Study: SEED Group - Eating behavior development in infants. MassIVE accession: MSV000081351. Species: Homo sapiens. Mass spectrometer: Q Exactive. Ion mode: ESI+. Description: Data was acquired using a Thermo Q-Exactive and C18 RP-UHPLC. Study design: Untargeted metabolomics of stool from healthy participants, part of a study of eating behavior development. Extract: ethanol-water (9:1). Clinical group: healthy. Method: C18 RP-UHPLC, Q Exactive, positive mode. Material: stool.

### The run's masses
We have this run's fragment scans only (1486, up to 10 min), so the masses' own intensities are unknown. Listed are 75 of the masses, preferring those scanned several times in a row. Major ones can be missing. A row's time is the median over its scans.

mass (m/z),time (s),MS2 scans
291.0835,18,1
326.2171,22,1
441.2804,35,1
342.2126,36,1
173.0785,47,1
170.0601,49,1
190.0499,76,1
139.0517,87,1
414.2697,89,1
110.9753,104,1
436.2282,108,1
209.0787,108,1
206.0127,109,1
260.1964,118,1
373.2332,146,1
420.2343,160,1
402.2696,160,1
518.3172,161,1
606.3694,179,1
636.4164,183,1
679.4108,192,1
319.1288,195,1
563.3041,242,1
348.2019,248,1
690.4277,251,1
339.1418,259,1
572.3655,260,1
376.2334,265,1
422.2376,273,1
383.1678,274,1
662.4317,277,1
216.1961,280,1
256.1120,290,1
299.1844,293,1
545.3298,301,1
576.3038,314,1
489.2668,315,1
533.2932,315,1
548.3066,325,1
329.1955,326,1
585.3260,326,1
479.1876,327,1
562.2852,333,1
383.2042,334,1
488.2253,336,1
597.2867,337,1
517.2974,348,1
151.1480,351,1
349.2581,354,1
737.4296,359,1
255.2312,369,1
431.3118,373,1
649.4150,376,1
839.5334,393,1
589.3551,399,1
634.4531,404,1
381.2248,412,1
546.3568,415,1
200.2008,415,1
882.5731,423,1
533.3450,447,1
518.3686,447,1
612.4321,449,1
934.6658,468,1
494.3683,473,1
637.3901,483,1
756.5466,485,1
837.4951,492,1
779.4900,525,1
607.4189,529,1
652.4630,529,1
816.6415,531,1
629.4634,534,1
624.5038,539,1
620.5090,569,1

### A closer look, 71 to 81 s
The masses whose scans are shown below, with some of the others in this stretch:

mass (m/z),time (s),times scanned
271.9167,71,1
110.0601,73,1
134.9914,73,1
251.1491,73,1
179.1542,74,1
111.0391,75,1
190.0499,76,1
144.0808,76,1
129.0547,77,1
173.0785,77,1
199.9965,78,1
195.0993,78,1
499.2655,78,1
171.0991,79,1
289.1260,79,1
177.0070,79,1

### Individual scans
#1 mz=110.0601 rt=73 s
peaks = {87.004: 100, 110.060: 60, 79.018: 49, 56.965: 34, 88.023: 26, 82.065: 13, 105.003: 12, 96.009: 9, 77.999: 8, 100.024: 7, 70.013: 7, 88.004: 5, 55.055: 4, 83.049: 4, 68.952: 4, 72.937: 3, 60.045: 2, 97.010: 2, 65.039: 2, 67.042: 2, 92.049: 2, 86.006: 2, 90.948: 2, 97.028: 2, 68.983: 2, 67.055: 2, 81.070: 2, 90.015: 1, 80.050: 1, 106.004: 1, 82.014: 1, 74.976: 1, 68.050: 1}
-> Ion formula probably C6H8NO+. A better scan would help confirm this. Much of the strong signal is not assigned to this ion.

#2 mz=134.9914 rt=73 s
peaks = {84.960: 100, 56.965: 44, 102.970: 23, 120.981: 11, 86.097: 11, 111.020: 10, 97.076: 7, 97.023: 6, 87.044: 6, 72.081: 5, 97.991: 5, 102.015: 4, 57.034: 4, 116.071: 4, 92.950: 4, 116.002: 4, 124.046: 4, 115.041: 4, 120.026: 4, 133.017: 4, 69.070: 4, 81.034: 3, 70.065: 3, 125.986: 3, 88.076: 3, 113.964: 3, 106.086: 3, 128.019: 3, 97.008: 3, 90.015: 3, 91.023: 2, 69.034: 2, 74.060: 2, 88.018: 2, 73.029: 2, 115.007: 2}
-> Likely inorganic or metal-containing ion. A better scan would help confirm this.

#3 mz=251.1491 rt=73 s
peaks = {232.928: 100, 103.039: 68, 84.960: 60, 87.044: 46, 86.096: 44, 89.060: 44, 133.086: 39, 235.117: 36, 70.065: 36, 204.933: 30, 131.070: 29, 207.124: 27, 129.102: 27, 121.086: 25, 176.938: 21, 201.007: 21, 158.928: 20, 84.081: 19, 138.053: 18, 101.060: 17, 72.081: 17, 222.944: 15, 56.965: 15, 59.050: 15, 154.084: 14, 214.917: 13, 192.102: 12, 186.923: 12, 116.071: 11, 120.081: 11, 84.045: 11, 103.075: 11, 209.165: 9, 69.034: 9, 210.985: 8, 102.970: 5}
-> Fragments with one fitting formula: 121.086 C5H13O3+, 120.081 C8H10N+, 116.071 C5H10NO2+, 103.039 C4H7O3+, 89.060 C4H9O2+, 87.044 C4H7O2+, 86.096 C5H12N+, 84.081 C5H10N+, 84.045 C4H6NO+, 72.081 C4H10N+, 70.065 C4H8N+, 59.050 C3H7O+. Possible markers: 89.060 (polyethylene glycol unit), 86.096 (leucine or isoleucine immonium), 84.081 (lysine or pipecolate immonium).

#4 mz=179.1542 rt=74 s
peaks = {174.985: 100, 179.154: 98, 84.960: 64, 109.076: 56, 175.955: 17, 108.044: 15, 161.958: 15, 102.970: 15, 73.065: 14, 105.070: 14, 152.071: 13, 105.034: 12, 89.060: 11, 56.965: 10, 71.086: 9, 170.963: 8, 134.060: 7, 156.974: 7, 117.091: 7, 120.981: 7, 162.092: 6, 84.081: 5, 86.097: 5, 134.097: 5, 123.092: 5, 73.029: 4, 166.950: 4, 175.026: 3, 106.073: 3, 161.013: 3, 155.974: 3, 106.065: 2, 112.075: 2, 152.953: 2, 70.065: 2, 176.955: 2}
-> Ion formula C11H19N2+; adduct and structure open. A better scan would help confirm this. Much of the strong signal is not assigned to this ion.

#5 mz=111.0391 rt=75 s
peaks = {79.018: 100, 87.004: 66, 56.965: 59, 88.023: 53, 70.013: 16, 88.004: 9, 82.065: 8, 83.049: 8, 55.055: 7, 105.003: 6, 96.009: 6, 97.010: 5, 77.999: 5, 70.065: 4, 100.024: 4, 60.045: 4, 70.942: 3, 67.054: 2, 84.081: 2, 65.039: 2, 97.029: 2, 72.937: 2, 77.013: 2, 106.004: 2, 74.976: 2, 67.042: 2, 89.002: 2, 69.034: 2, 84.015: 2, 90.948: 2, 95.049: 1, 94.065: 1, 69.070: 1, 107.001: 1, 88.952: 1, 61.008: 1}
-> No annotation.

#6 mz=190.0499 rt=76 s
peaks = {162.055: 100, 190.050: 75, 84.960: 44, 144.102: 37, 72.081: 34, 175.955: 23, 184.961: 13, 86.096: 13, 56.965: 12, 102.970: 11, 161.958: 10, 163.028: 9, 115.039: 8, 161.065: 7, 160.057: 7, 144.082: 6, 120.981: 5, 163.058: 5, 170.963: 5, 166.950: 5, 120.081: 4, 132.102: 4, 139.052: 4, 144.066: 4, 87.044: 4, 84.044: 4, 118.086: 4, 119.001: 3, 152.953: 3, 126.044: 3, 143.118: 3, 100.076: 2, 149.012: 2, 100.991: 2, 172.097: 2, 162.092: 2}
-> [M+H]+ of C10H7NO3; best candidate, uncertain: Kynurenic acid, O=C(O)c1cc(=O)c2ccccc2[nH]1. Much of the strong signal is not assigned to this ion.

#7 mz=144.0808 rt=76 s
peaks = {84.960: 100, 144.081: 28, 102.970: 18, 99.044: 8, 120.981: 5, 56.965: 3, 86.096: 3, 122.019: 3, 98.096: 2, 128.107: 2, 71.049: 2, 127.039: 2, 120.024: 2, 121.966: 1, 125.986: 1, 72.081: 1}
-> Ion formula probably C10H10N+. Much of the strong signal is not assigned to this ion.

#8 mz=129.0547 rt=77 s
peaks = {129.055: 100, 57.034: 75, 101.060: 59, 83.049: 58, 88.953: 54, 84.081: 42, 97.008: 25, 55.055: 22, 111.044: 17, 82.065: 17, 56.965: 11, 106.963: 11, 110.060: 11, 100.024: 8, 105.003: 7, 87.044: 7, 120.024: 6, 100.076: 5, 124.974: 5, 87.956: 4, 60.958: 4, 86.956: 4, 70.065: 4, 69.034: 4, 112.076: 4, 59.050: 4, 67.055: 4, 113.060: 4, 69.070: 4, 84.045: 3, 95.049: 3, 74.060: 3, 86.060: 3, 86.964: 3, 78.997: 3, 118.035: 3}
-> Losses from the precursor: H2O to 111.044, CO to 101.060, CH2O2 to 83.049, C2H2O3 to 55.055. Fragments with one fitting formula: 87.044 C4H7O2+, 83.049 C5H7O+, 69.034 C4H5O+, 59.050 C3H7O+, 57.034 C3H5O+, 55.055 C4H7+.

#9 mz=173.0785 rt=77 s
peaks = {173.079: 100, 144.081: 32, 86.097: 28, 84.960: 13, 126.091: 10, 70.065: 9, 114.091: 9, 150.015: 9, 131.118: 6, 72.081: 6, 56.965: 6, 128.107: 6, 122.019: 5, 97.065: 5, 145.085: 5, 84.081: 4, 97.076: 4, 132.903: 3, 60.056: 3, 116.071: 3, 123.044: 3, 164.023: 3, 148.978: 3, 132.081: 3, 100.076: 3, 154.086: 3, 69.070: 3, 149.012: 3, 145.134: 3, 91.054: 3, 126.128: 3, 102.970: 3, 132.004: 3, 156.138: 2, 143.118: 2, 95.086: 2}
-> Fragments with one fitting formula: 116.071 C5H10NO2+, 97.076 C5H9N2+, 70.065 C4H8N+. Possible markers: 70.065 (proline immonium).

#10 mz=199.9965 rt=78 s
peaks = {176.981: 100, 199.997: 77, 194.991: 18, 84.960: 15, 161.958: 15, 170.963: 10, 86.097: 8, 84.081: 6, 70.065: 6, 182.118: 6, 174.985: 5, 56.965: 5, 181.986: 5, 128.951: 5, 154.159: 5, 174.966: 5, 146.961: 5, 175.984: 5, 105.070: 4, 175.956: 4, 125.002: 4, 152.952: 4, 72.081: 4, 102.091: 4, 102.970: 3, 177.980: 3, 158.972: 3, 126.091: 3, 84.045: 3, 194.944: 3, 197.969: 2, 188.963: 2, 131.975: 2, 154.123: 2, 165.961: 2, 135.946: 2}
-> Likely inorganic or metal-containing ion.

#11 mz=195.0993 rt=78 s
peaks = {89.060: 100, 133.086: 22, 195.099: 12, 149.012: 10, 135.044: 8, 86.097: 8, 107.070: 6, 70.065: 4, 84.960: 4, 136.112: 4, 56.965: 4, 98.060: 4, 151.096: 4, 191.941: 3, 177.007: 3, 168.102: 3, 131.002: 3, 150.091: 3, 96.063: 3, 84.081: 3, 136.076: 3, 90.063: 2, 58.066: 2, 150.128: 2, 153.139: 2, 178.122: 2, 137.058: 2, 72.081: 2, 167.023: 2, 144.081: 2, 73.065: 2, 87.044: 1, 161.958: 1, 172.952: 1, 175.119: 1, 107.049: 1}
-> Fragments with one fitting formula: 107.070 C4H11O3+, 89.060 C4H9O2+, 86.097 C5H12N+. Possible markers: 89.060 (polyethylene glycol unit).

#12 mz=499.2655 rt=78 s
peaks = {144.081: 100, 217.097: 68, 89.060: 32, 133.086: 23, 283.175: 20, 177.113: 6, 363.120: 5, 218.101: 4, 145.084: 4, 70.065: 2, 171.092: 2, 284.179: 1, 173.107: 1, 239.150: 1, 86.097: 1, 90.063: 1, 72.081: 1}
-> Fragments with one fitting formula: 144.081 C10H10N+, 89.060 C4H9O2+. Possible markers: 89.060 (polyethylene glycol unit).

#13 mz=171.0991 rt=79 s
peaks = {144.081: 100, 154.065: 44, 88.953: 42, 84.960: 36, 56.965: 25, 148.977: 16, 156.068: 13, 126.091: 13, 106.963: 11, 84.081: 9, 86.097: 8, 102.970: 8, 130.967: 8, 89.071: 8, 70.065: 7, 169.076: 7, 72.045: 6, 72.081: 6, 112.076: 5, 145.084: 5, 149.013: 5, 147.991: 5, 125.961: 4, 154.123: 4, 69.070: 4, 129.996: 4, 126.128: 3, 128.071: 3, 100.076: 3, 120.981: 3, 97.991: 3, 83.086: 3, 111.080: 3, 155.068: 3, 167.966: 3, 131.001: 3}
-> Unknown.

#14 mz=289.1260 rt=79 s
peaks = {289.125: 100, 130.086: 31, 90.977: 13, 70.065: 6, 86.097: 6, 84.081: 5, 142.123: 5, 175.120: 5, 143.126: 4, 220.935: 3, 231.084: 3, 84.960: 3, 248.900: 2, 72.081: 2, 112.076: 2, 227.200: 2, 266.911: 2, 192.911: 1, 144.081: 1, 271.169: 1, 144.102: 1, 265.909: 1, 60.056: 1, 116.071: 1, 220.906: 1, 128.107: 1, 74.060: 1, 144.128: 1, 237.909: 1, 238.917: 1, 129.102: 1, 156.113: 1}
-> Fragments with one fitting formula: 112.076 C6H10NO+, 86.097 C5H12N+, 84.081 C5H10N+, 72.081 C4H10N+, 70.065 C4H8N+. Possible markers: 86.097 (leucine or isoleucine immonium), 84.081 (lysine or pipecolate immonium), 70.065 (proline immonium).

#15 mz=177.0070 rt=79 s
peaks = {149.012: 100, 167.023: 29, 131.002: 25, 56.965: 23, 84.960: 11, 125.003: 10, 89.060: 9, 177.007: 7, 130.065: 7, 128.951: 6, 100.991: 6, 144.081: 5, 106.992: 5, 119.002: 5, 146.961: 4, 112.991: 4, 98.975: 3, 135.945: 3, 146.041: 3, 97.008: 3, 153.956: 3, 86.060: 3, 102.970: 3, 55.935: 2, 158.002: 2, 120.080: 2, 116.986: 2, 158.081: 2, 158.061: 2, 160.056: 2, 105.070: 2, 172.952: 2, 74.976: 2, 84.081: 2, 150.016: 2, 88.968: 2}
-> Likely metal adduct ion.

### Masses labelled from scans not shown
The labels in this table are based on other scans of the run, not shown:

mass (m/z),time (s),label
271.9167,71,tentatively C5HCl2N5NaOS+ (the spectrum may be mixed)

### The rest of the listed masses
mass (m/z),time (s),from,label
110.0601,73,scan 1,tentatively C6H8NO+ (the spectrum may be mixed)
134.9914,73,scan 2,probably an inorganic or metal-containing ion
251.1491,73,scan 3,not assigned
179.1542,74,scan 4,probably C11H19N2+ (the spectrum may be mixed)
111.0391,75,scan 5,not assigned
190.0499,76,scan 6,"tentatively Kynurenic acid, C10H7NO3 [M+H]+ (the spectrum may be mixed)"
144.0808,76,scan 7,tentatively C10H10N+ (the spectrum may be mixed)
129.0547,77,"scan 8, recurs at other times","not assigned (perhaps background, or a peak's tail)"
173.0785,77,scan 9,not assigned
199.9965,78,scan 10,probably an inorganic or metal-containing ion
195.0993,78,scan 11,not assigned
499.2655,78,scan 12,not assigned
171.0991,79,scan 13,not assigned
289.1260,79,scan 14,not assigned
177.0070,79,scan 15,probably a metal adduct ion